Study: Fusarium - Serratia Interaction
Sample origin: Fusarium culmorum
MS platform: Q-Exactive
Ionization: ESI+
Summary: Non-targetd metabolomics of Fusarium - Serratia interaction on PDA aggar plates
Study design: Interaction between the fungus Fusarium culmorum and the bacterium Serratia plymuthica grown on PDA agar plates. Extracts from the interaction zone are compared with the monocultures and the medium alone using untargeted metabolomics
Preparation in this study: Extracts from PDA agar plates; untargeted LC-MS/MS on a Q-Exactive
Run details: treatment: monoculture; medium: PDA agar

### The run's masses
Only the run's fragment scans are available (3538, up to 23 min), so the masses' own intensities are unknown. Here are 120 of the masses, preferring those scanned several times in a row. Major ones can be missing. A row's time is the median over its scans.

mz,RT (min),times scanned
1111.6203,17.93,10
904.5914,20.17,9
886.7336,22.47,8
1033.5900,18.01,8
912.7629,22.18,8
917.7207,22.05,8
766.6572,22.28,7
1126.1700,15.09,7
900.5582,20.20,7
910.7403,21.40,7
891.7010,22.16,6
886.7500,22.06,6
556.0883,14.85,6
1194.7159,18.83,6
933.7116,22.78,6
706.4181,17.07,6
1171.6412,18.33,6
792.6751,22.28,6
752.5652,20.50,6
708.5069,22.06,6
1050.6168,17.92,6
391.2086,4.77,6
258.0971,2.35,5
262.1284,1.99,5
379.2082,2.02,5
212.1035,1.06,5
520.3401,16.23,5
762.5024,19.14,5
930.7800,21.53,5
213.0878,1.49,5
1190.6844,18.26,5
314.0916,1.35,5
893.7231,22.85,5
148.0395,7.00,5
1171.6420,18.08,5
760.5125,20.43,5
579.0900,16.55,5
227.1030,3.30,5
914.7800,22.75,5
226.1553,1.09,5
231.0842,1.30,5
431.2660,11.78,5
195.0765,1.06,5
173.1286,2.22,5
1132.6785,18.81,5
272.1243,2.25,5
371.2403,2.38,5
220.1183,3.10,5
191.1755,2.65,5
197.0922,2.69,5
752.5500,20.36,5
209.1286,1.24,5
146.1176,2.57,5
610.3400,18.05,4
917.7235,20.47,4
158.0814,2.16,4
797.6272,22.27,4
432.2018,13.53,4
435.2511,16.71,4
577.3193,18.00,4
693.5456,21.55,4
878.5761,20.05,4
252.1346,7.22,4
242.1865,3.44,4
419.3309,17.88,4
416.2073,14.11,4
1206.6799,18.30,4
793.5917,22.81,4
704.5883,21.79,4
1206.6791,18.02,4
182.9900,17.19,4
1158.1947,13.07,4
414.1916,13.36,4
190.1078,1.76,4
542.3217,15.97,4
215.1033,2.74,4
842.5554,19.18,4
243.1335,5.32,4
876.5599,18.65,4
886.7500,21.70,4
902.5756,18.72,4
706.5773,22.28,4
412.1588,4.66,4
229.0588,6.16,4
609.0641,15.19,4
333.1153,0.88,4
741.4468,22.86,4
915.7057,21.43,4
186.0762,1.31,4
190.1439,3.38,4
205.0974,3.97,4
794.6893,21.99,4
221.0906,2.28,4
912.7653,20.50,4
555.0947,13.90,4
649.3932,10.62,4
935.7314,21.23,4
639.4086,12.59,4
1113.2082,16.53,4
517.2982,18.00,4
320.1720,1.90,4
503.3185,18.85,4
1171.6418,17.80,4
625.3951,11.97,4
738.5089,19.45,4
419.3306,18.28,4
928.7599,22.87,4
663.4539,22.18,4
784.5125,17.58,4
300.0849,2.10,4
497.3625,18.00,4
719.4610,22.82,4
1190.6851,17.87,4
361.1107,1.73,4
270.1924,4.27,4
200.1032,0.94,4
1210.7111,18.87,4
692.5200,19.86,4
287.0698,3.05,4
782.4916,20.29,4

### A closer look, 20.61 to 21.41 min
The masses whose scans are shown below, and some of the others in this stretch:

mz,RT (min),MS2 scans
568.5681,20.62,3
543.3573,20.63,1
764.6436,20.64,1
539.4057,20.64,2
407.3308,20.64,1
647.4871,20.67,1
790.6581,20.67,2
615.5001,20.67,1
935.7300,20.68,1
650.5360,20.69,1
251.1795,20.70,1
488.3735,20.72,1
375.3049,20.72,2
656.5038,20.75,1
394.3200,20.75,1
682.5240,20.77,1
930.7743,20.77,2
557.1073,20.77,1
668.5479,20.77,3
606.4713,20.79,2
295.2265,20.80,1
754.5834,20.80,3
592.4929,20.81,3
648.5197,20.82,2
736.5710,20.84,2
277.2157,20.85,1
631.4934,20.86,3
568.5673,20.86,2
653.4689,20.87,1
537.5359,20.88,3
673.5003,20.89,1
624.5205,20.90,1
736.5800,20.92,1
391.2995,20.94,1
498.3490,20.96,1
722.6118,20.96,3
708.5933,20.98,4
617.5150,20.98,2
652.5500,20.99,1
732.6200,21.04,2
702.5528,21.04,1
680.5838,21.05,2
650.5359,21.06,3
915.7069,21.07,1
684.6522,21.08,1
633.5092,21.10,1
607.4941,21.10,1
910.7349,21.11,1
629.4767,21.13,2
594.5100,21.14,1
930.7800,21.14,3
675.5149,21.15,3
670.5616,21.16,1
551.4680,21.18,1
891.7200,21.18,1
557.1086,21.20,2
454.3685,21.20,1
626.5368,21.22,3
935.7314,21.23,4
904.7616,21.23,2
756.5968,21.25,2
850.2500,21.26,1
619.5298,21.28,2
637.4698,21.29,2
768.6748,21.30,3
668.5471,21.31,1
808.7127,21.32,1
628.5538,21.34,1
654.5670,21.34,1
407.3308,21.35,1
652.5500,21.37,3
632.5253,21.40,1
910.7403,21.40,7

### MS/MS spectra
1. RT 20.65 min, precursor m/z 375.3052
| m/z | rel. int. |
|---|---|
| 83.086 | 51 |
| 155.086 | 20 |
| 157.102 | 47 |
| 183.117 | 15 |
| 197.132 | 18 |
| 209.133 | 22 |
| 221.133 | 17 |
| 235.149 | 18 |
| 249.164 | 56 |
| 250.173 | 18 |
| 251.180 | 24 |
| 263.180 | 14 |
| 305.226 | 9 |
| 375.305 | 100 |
Ion formula C28H39+; adduct and structure open.
Peak assignments:
83.086 = C6H11+
155.086 = C12H11+
157.102 = C12H13+
183.117 = C14H15+ (C14H24 lost)
197.132 = C15H17+ (C13H22 lost)
209.133 = C16H17+ (C12H22 lost)
221.133 = C17H17+ (C11H22 lost)
235.149 = C18H19+ (C10H20 lost)
249.164 = C19H21+ (C9H18 lost)
250.173 = C19H22+•
251.180 = C19H23+ (C9H16 lost)
263.180 = C20H23+ (C8H16 lost)
305.226 = C23H29+ (C5H10 lost)
375.305 = C28H39+ precursor

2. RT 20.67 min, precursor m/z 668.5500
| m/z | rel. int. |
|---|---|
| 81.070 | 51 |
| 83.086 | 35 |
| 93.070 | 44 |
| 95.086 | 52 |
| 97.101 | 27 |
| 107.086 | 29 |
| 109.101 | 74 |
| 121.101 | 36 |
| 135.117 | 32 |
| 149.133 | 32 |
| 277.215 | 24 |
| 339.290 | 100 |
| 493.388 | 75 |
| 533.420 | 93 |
Tentative composition C39H74NO7+.
Peak assignments:
81.070 = C6H9+
83.086 = C6H11+
93.070 = C7H9+
95.086 = C7H11+
97.101 = C7H13+
107.086 = C8H11+
109.101 = C8H13+
121.101 = C9H13+
135.117 = C10H15+
149.133 = C11H17+
277.215 = C18H29O2+
339.290 = C21H39O3+
493.388 = C30H53O5+ (C9H21NO2 lost)

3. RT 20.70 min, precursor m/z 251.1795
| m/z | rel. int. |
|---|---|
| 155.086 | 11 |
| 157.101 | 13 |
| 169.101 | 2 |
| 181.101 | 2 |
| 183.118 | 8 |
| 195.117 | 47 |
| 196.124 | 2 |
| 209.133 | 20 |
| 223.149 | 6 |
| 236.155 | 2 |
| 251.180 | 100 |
Ion formula C19H23+; adduct and structure open. May be an in-source fragment.
Peak assignments:
155.086 = C12H11+ (C7H12 lost)
157.101 = C12H13+ (C7H10 lost)
169.101 = C13H13+ (C6H10 lost)
181.101 = C14H13+ (C5H10 lost)
183.118 = C14H15+ (C5H8 lost)
195.117 = C15H15+ (C4H8 lost)
209.133 = C16H17+ (C3H6 lost)
223.149 = C17H19+ (C2H4 lost)
251.180 = C19H23+ precursor

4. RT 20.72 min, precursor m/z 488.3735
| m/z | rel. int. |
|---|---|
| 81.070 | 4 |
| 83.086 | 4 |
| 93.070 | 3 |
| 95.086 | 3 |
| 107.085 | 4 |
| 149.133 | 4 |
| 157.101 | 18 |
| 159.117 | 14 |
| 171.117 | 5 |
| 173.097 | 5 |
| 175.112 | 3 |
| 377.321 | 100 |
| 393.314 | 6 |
Tentative composition C30H50NO4+.
Peak assignments:
81.070 = C6H9+
149.133 = C11H17+
157.101 = C12H13+
159.117 = C12H15+
171.117 = C13H15+
173.097 = C12H13O+
377.321 = C28H41+
393.314 = C28H41O+

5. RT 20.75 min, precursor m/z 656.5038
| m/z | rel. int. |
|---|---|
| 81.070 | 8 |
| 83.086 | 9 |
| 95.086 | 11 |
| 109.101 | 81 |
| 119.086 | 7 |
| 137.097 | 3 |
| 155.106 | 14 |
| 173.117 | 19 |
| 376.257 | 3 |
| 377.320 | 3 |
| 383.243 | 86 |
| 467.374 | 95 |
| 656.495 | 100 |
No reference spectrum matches. No formula scored well. Low-mass fragments fit 119.086 C9H11+, 109.101 C8H13+, 95.086 C7H11+, 83.086 C6H11+, 81.070 C6H9+.

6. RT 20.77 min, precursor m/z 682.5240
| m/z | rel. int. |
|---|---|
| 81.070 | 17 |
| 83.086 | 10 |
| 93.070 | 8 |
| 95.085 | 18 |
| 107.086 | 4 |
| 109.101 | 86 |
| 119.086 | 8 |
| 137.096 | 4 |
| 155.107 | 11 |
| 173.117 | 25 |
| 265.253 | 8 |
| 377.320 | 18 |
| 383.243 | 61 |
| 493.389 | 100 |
Tentative composition C39H72NO8+.
Peak assignments:
81.070 = C6H9+
83.086 = C6H11+
93.070 = C7H9+
95.085 = C7H11+
109.101 = C8H13+
119.086 = C9H11+
155.107 = C9H15O2+
173.117 = C9H17O3+
265.253 = C18H33O+
383.243 = C21H35O6+
493.389 = C30H53O5+ (C9H19NO3 lost)

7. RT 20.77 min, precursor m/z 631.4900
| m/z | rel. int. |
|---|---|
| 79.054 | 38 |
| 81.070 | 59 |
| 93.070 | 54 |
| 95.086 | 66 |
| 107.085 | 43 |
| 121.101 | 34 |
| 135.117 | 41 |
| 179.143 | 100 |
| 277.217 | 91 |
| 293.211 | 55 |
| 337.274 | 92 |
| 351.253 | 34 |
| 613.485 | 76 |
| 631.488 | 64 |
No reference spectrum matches. Candidate ion formulas, none certain: C34H67N2O8+, score 0.50; C37H68NaO6+, score 0.09. Low-mass fragments fit 135.117 C10H15+, 121.101 C9H13+, 107.085 C8H11+, 95.086 C7H11+, 93.070 C7H9+, 81.070 C6H9+, 79.054 C6H7+.

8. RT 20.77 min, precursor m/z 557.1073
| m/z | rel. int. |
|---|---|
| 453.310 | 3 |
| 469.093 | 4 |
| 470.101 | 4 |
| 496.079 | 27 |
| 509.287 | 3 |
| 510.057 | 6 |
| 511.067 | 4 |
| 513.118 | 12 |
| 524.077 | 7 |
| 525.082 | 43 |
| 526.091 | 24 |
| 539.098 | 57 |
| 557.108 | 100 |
C30H21O11+; most likely C30H20O11 as [M+H]+. No structure assigned.
Peak assignments:
469.093 = C27H17O8+ (C3H4O3 lost)
496.079 = C28H16O9+•
511.067 = C28H15O10+ (C2H6O lost)
513.118 = C29H21O9+ (CO2 lost)
524.077 = C29H16O10+•
525.082 = C29H17O10+ (CH4O lost)
526.091 = C29H18O10+•
539.098 = C30H19O10+ (H2O lost)
557.108 = C30H21O11+ precursor

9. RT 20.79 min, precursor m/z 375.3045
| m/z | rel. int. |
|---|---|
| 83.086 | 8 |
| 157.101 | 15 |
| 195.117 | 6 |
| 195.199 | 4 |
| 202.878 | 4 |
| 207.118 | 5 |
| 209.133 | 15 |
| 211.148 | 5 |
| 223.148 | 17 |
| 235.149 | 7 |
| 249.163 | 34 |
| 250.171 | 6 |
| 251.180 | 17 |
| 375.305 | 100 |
Ion formula C28H39+; adduct and structure open.
Peak assignments:
83.086 = C6H11+
157.101 = C12H13+
195.117 = C15H15+ (C13H24 lost)
207.118 = C16H15+ (C12H24 lost)
209.133 = C16H17+ (C12H22 lost)
211.148 = C16H19+ (C12H20 lost)
223.148 = C17H19+ (C11H20 lost)
235.149 = C18H19+ (C10H20 lost)
249.163 = C19H21+ (C9H18 lost)
250.171 = C19H22+•
251.180 = C19H23+ (C9H16 lost)
375.305 = C28H39+ precursor

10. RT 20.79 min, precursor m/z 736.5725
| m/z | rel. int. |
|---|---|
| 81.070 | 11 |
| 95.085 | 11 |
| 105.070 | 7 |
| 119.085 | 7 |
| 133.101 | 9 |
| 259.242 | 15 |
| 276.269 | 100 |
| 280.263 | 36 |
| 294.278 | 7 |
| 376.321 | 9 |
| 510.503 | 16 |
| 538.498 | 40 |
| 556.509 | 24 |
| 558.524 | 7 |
C43H78NO8+; most likely C43H77NO8 as [M+H]+. No structure assigned.
Peak assignments:
81.070 = C6H9+
95.085 = C7H11+
105.070 = C8H9+
119.085 = C9H11+
133.101 = C10H13+
259.242 = C19H31+
276.269 = C19H34N+
280.263 = C18H34NO+
294.278 = C19H36NO+
376.321 = C24H42NO2+
510.503 = C36H64N+
538.498 = C37H64NO+ (C6H14O7 lost)
556.509 = C37H66NO2+ (C6H12O6 lost)
558.524 = C37H68NO2+ (C6H10O6 lost)

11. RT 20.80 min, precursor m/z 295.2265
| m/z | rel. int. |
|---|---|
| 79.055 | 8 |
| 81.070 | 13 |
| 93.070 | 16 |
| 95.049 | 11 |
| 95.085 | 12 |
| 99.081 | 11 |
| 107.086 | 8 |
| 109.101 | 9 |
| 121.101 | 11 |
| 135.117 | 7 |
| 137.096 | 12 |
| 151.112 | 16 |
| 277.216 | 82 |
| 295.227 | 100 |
Ion formula C18H31O3+; adduct and structure open.
Peak assignments:
79.055 = C6H7+
81.070 = C6H9+
93.070 = C7H9+
95.049 = C6H7O+
95.085 = C7H11+
99.081 = C6H11O+ (C12H20O2 lost)
107.086 = C8H11+ (C10H20O3 lost)
109.101 = C8H13+ (C10H18O3 lost)
121.101 = C9H13+ (C9H18O3 lost)
135.117 = C10H15+ (C8H16O3 lost)
137.096 = C9H13O+ (C9H18O2 lost)
151.112 = C10H15O+ (C8H16O2 lost)
277.216 = C18H29O2+ (H2O lost)
295.227 = C18H31O3+ precursor

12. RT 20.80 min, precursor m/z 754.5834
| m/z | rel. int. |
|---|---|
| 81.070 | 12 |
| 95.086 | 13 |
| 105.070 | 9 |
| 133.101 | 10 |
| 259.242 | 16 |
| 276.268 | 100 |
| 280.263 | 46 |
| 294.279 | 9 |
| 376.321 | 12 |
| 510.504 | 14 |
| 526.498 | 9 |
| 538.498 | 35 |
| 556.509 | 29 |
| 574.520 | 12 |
C43H80NO9+; most likely C43H79NO9 as [M+H]+. No structure assigned.
Peak assignments:
81.070 = C6H9+
95.086 = C7H11+
105.070 = C8H9+
133.101 = C10H13+
259.242 = C19H31+
276.268 = C19H34N+
280.263 = C18H34NO+
294.279 = C19H36NO+
376.321 = C24H42NO2+
510.504 = C36H64N+
526.498 = C36H64NO+
556.509 = C37H66NO2+ (C6H14O7 lost)
574.520 = C37H68NO3+ (C6H12O6 lost)

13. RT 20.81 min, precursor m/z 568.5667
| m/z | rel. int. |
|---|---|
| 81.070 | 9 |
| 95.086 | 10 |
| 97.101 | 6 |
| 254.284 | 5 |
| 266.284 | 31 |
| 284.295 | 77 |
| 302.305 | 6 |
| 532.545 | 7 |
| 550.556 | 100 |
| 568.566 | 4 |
Lipid Cer 36:0;O2 (C36H73NO3, [M+H]+), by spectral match. Only the total of carbons and double bonds is known.
Peak assignments:
95.086 = C7H11+
97.101 = C7H13+
254.284 = C17H36N+
266.284 = C18H36N+
284.295 = C18H38NO+
302.305 = C18H40NO2+
532.545 = C36H70NO+ (2 H2O lost)
550.556 = C36H72NO2+ (H2O lost)
568.566 = C36H74NO3+ precursor

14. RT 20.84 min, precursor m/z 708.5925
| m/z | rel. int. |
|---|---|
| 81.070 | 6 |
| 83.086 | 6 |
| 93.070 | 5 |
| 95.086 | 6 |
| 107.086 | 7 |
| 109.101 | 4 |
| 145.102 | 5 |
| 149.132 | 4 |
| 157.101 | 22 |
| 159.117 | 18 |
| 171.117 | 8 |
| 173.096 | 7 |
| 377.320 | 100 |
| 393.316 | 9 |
C46H78NO4+; most likely C46H74O4 as [M+NH4]+. No structure assigned. Likely class: Steroids and steroid derivatives.
Possible structures for C46H74O4 [M+NH4]+ (probability):
CCCCCC=CCC=CCCCCCCCC(=O)OC1CCC2(C)C3CCC4(C)C(C(C)C=CC(C)C(C)C)CCC4C34C=CC2(C1)OO4 0.24
Erinarol C, CCC=CCC=CCC=CCCCCCCCC(=O)OC1C=C2C3CCC(C(C)C=CC(C)C(C)C)C3(C)CCC2C2(C)CCC(O)CC12O 0.04
none of these 0.72
Peak assignments:
81.070 = C6H9+
83.086 = C6H11+
93.070 = C7H9+
95.086 = C7H11+
107.086 = C8H11+
109.101 = C8H13+
145.102 = C11H13+
149.132 = C11H17+
157.101 = C12H13+
159.117 = C12H15+
171.117 = C13H15+
173.096 = C12H13O+
377.320 = C28H41+
393.316 = C28H41O+

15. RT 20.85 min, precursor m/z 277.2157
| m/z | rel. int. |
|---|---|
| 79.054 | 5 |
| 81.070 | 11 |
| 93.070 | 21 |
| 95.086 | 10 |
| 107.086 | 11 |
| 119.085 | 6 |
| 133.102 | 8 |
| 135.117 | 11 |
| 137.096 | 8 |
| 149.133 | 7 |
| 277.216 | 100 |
Ion formula C18H29O2+; adduct and structure open. May be an in-source fragment.
Peak assignments:
79.054 = C6H7+ (C12H22O2 lost)
81.070 = C6H9+ (C12H20O2 lost)
93.070 = C7H9+ (C11H20O2 lost)
95.086 = C7H11+ (C11H18O2 lost)
107.086 = C8H11+ (C10H18O2 lost)
119.085 = C9H11+ (C9H18O2 lost)
133.102 = C10H13+ (C8H16O2 lost)
135.117 = C10H15+ (C8H14O2 lost)
137.096 = C9H13O+ (C9H16O lost)
149.133 = C11H17+ (C7H12O2 lost)
277.216 = C18H29O2+ precursor

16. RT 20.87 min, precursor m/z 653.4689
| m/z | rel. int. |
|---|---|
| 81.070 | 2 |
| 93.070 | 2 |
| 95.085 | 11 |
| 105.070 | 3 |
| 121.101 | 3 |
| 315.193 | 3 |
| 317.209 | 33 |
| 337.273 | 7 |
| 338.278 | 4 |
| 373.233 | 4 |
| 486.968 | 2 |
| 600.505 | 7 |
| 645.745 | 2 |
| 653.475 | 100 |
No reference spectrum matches. No formula scored well. Low-mass fragments fit 121.101 C9H13+, 105.070 C8H9+, 95.085 C7H11+, 93.070 C7H9+, 81.070 C6H9+.

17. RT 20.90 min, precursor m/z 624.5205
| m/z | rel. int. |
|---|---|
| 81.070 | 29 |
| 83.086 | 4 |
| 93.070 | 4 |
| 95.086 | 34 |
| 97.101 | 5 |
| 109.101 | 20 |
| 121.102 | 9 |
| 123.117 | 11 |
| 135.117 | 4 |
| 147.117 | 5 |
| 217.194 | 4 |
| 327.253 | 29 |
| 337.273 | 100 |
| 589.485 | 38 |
Tentative composition C37H70NO6+.
Peak assignments:
81.070 = C6H9+
83.086 = C6H11+
95.086 = C7H11+
97.101 = C7H13+
109.101 = C8H13+
121.102 = C9H13+
123.117 = C9H15+
135.117 = C10H15+
147.117 = C11H15+
217.194 = C16H25+
327.253 = C19H35O4+
337.273 = C21H37O3+
589.485 = C37H65O5+ (H2O + NH3 lost)

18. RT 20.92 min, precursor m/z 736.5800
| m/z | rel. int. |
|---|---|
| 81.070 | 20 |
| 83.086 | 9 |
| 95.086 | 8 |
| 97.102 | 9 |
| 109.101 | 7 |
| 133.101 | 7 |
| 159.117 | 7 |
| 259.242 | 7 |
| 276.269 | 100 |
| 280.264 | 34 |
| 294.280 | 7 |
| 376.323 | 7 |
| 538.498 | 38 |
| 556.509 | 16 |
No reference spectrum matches. No formula scored well. Low-mass fragments fit 159.117 C12H15+, 133.101 C10H13+, 109.101 C8H13+, 97.102 C7H13+, 95.086 C7H11+, 83.086 C6H11+, 81.070 C6H9+.

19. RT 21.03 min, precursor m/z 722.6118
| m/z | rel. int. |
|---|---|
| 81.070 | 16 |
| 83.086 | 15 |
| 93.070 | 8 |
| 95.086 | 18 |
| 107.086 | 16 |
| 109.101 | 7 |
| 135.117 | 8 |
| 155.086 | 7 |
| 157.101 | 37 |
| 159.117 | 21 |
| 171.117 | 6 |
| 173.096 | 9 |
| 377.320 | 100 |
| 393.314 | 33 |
Tentative composition C47H80NO4+.
Peak assignments:
81.070 = C6H9+
83.086 = C6H11+
93.070 = C7H9+
95.086 = C7H11+
107.086 = C8H11+
109.101 = C8H13+
135.117 = C10H15+
155.086 = C12H11+
157.101 = C12H13+
159.117 = C12H15+
171.117 = C13H15+
173.096 = C12H13O+
377.320 = C28H41+
393.314 = C28H41O+

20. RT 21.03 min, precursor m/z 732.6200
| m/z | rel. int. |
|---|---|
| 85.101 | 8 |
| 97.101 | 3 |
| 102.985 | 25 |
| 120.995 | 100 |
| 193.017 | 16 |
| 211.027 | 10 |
Tentative composition C42H86NO6S+.
Possible structures for C42H82O6S [M+NH4]+ (probability):
octadecyl 3-(3-octadecoxy-3-oxopropyl)sulfonylpropanoate, CCCCCCCCCCCCCCCCCCOC(=O)CCS(=O)(=O)CCC(=O)OCCCCCCCCCCCCCCCCCC 0.15
none of these 0.85
Peak assignments:
85.101 = C6H13+
102.985 = C3H3O2S+
120.995 = C3H5O3S+
193.017 = C6H9O5S+
211.027 = C6H11O6S+

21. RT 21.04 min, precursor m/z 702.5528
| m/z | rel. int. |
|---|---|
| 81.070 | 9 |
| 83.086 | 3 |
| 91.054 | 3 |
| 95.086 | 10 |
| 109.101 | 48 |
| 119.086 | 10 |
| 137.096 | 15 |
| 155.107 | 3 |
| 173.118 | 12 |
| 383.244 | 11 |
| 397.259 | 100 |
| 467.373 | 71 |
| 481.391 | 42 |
C39H76NO9+; most likely C39H72O9 as [M+NH4]+. No structure assigned.
Peak assignments:
81.070 = C6H9+
95.086 = C7H11+
109.101 = C8H13+
119.086 = C9H11+
137.096 = C9H13O+
173.118 = C9H17O3+
383.244 = C21H35O6+
467.373 = C28H51O5+
481.391 = C29H53O5+

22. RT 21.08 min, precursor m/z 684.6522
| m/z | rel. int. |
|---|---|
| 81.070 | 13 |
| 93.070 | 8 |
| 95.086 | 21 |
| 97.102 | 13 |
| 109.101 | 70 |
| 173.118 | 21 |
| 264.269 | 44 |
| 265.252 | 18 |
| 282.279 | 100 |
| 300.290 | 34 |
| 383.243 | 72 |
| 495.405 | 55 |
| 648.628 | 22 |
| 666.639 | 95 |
C42H86NO5+; most likely C42H85NO5 as [M+H]+. No structure assigned.
Peak assignments:
81.070 = C6H9+
93.070 = C7H9+
95.086 = C7H11+
97.102 = C7H13+
109.101 = C8H13+
173.118 = C9H17O3+
264.269 = C18H34N+
265.252 = C18H33O+
282.279 = C18H36NO+
300.290 = C18H38NO2+
648.628 = C42H82NO3+ (2 H2O lost)
666.639 = C42H84NO4+ (H2O lost)

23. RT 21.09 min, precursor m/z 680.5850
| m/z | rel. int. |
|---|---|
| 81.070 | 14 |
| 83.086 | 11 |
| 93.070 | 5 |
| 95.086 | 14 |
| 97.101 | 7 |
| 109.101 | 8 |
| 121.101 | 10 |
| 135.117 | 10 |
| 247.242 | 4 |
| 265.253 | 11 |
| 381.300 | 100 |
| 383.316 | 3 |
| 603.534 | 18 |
C41H78NO6+; most likely C41H74O6 as [M+NH4]+. No structure assigned.
Peak assignments:
81.070 = C6H9+
83.086 = C6H11+
93.070 = C7H9+
95.086 = C7H11+
97.101 = C7H13+
109.101 = C8H13+
121.101 = C9H13+
135.117 = C10H15+
265.253 = C18H33O+
381.300 = C23H41O4+
603.534 = C39H71O4+ (C2H7NO2 lost)

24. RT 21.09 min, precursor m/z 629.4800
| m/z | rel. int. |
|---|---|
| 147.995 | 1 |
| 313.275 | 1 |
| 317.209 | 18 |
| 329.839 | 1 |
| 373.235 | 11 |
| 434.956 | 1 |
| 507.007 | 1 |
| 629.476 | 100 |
Tentative composition C37H66NaO6+.
Peak assignments:
313.275 = C19H37O3+
317.209 = C18H30NaO3+
373.235 = C21H34NaO4+
629.476 = C37H66NaO6+ precursor

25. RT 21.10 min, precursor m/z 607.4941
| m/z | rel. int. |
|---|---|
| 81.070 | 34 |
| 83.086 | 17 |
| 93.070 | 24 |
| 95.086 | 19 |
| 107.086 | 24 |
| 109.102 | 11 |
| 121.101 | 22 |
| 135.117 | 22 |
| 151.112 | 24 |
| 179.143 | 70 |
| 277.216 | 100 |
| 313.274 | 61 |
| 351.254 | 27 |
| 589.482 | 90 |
Tentative composition C37H67O6+.
Peak assignments:
81.070 = C6H9+
83.086 = C6H11+
93.070 = C7H9+
95.086 = C7H11+
107.086 = C8H11+
109.102 = C8H13+
121.101 = C9H13+
135.117 = C10H15+
151.112 = C10H15O+
179.143 = C12H19O+
277.216 = C18H29O2+
313.274 = C19H37O3+
351.254 = C21H35O4+
589.482 = C37H65O5+ (H2O lost)

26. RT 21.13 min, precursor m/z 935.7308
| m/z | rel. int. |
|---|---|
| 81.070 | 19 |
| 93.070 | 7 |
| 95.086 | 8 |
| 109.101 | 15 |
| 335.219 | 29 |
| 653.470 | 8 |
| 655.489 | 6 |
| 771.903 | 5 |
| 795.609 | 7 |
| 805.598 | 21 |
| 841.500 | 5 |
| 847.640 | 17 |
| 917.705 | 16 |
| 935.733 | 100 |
Tentative composition C57H100NaO8+.
Peak assignments:
81.070 = C6H9+
93.070 = C7H9+
95.086 = C7H11+
109.101 = C8H13+
335.219 = C18H32NaO4+
655.489 = C39H68NaO6+
795.609 = C48H84NaO7+ (C9H16O lost)
805.598 = C49H82NaO7+ (C8H18O lost)
847.640 = C52H88NaO7+ (C5H12O lost)
935.733 = C57H100NaO8+ precursor

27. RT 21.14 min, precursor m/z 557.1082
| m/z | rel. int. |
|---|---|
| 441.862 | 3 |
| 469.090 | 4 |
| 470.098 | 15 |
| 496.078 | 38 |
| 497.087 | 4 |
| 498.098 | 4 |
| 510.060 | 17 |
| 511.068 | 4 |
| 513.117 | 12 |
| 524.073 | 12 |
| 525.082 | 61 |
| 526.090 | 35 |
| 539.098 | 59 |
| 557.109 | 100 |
C30H21O11+; most likely C30H20O11 as [M+H]+. No structure assigned.
Peak assignments:
469.090 = C27H17O8+ (C3H4O3 lost)
470.098 = C27H18O8+•
496.078 = C28H16O9+•
497.087 = C28H17O9+ (C2H4O2 lost)
511.068 = C28H15O10+ (C2H6O lost)
513.117 = C29H21O9+ (CO2 lost)
524.073 = C29H16O10+•
525.082 = C29H17O10+ (CH4O lost)
526.090 = C29H18O10+•
539.098 = C30H19O10+ (H2O lost)
557.109 = C30H21O11+ precursor

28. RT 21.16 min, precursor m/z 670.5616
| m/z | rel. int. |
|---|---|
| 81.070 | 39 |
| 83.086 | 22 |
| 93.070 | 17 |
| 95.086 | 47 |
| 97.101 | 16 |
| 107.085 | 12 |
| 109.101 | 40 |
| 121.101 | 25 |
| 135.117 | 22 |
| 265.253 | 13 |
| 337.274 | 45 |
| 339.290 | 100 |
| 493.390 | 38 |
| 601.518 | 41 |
Tentative composition C39H76NO7+.
Peak assignments:
81.070 = C6H9+
83.086 = C6H11+
93.070 = C7H9+
95.086 = C7H11+
97.101 = C7H13+
107.085 = C8H11+
109.101 = C8H13+
121.101 = C9H13+
135.117 = C10H15+
265.253 = C18H33O+
337.274 = C21H37O3+
339.290 = C21H39O3+

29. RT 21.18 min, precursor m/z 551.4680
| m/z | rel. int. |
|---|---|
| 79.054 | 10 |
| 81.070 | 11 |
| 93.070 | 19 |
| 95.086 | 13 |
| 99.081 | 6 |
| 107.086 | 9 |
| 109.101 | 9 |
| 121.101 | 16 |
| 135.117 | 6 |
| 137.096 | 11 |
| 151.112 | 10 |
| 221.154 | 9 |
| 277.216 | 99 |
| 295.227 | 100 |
Tentative composition C34H63O5+.
Peak assignments:
79.054 = C6H7+
81.070 = C6H9+
93.070 = C7H9+
95.086 = C7H11+
99.081 = C6H11O+
107.086 = C8H11+
109.101 = C8H13+
121.101 = C9H13+
135.117 = C10H15+
137.096 = C9H13O+
151.112 = C10H15O+
221.154 = C14H21O2+
277.216 = C18H29O2+
295.227 = C18H31O3+

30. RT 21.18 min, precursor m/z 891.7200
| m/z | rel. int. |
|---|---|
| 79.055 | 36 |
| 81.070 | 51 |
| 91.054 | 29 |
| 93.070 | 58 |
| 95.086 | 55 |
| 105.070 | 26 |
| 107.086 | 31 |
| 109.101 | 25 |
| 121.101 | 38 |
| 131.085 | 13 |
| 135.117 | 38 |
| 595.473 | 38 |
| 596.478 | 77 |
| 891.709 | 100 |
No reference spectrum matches. No formula scored well. Low-mass fragments fit 135.117 C10H15+, 131.085 C10H11+, 121.101 C9H13+, 109.101 C8H13+, 107.086 C8H11+, 105.070 C8H9+, 95.086 C7H11+, 93.070 C7H9+, 91.054 C7H7+, 81.070 C6H9+, 79.055 C6H7+. Often a marker: 91.054 (benzyl or tropylium); isomers are possible.

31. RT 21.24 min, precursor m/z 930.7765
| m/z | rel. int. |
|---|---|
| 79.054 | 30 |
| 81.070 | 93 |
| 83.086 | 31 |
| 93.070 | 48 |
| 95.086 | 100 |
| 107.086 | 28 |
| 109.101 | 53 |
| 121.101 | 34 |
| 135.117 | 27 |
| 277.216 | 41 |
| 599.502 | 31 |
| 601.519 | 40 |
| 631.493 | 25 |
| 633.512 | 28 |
Tentative composition C57H104NO8+.
Peak assignments:
79.054 = C6H7+
81.070 = C6H9+
83.086 = C6H11+
93.070 = C7H9+
95.086 = C7H11+
107.086 = C8H11+
109.101 = C8H13+
121.101 = C9H13+
135.117 = C10H15+
277.216 = C18H29O2+
599.502 = C39H67O4+
601.519 = C39H69O4+
631.493 = C39H67O6+
633.512 = C39H69O6+

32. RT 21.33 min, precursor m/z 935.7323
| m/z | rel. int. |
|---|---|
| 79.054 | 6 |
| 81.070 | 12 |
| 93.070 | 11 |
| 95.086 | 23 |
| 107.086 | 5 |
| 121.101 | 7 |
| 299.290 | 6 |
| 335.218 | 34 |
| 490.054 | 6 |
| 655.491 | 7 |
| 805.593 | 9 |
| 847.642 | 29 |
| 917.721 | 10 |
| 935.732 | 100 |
Tentative composition C57H100NaO8+.
Peak assignments:
79.054 = C6H7+
81.070 = C6H9+
93.070 = C7H9+
95.086 = C7H11+
107.086 = C8H11+
121.101 = C9H13+
335.218 = C18H32NaO4+
805.593 = C49H82NaO7+ (C8H18O lost)
847.642 = C52H88NaO7+ (C5H12O lost)
917.721 = C57H98NaO7+ (H2O lost)
935.732 = C57H100NaO8+ precursor

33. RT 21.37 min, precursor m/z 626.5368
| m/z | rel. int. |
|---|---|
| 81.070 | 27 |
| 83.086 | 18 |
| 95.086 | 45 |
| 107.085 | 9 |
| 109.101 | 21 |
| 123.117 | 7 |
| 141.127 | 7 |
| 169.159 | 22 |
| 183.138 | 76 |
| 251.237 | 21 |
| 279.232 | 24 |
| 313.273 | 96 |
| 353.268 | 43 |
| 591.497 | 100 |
C37H72NO6+; most likely C37H68O6 as [M+NH4]+. No structure assigned.
Peak assignments:
81.070 = C6H9+
83.086 = C6H11+
95.086 = C7H11+
107.085 = C8H11+
109.101 = C8H13+
123.117 = C9H15+
141.127 = C9H17O+
169.159 = C11H21O+
183.138 = C11H19O2+
251.237 = C17H31O+
279.232 = C18H31O2+
313.273 = C19H37O3+
353.268 = C21H37O4+
591.497 = C37H67O5+ (H2O + NH3 lost)

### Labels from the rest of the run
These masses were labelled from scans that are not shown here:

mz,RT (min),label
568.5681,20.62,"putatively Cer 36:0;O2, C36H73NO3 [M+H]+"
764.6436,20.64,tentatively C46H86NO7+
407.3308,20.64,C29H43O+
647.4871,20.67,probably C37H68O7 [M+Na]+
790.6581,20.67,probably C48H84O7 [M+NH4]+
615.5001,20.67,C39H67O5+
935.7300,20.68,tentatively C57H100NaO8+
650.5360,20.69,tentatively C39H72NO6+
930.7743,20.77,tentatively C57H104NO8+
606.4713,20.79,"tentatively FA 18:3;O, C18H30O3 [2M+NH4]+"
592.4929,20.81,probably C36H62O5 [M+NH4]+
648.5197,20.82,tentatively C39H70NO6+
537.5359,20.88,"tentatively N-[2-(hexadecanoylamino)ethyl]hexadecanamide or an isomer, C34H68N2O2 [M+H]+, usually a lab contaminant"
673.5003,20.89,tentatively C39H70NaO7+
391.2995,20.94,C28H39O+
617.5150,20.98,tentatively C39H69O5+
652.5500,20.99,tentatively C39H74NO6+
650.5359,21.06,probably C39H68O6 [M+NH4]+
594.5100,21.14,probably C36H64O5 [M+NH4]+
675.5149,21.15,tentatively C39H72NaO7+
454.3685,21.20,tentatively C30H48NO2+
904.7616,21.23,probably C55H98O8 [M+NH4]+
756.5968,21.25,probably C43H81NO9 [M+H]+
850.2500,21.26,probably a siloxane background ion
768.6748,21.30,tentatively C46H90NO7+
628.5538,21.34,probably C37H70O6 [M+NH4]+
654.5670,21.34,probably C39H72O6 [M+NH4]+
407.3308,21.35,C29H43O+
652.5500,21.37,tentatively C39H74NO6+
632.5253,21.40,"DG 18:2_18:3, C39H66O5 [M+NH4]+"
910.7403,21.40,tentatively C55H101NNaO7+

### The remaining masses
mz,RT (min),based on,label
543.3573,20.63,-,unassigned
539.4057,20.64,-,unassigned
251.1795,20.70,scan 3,C19H23+
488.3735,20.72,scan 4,tentatively C30H50NO4+
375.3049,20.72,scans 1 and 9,C28H39+
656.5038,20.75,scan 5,unassigned
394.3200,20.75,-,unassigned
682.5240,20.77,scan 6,tentatively C39H72NO8+
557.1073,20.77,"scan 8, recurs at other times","probably C30H20O11 [M+H]+ (perhaps background, or a peak's tail)"
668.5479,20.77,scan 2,tentatively C39H74NO7+
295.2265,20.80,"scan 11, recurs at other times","C18H31O3+ (perhaps background, or a peak's tail)"
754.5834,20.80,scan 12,probably C43H79NO9 [M+H]+
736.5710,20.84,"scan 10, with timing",probably [M+H-H2O]+ of the molecule that gives 754.5834 (C43H79NO9)
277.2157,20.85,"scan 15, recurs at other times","C18H29O2+ (perhaps background, or a peak's tail)"
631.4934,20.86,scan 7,unassigned
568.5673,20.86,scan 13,"putatively Cer 36:0;O2, C36H73NO3 [M+H]+"
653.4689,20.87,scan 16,unassigned
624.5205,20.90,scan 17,tentatively C37H70NO6+
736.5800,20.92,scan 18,unassigned
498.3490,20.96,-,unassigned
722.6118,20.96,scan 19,tentatively C47H80NO4+
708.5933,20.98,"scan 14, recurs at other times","probably C46H74O4 [M+NH4]+ (perhaps background, or a peak's tail)"
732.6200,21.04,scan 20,tentatively C42H86NO6S+
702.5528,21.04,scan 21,probably C39H72O9 [M+NH4]+
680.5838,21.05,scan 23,probably C41H74O6 [M+NH4]+
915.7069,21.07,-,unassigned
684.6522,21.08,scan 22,probably C42H85NO5 [M+H]+
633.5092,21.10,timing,probably [M+H]+ of the molecule that gives 650.5359 (C39H68O6)
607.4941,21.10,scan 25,tentatively C37H67O6+
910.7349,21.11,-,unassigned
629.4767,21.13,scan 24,tentatively C37H66NaO6+
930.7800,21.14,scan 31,tentatively C57H104NO8+
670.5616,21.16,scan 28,tentatively C39H76NO7+
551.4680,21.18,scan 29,tentatively C34H63O5+
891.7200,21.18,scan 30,unassigned
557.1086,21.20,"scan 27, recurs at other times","probably C30H20O11 [M+H]+ (perhaps background, or a peak's tail)"
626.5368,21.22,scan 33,probably C37H68O6 [M+NH4]+
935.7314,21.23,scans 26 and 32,tentatively C57H100NaO8+
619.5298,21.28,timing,probably [M+H-H2O]+ of the molecule that gives 654.5670 (C39H72O6)
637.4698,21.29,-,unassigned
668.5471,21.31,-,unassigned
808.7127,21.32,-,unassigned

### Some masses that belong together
- At 20.80 min, 2 masses probably come from one molecule, C43H79NO9: 754.5834 [M+H]+ and 736.5710 [M+H-H2O]+.
- At 21.06 min, 2 masses probably come from one molecule, C39H68O6: 650.5359 [M+NH4]+ and 633.5092 [M+H]+.
- At 21.34 min, 2 masses probably come from one molecule, C39H72O6: 654.5670 [M+NH4]+ and 619.5298 [M+H-H2O]+.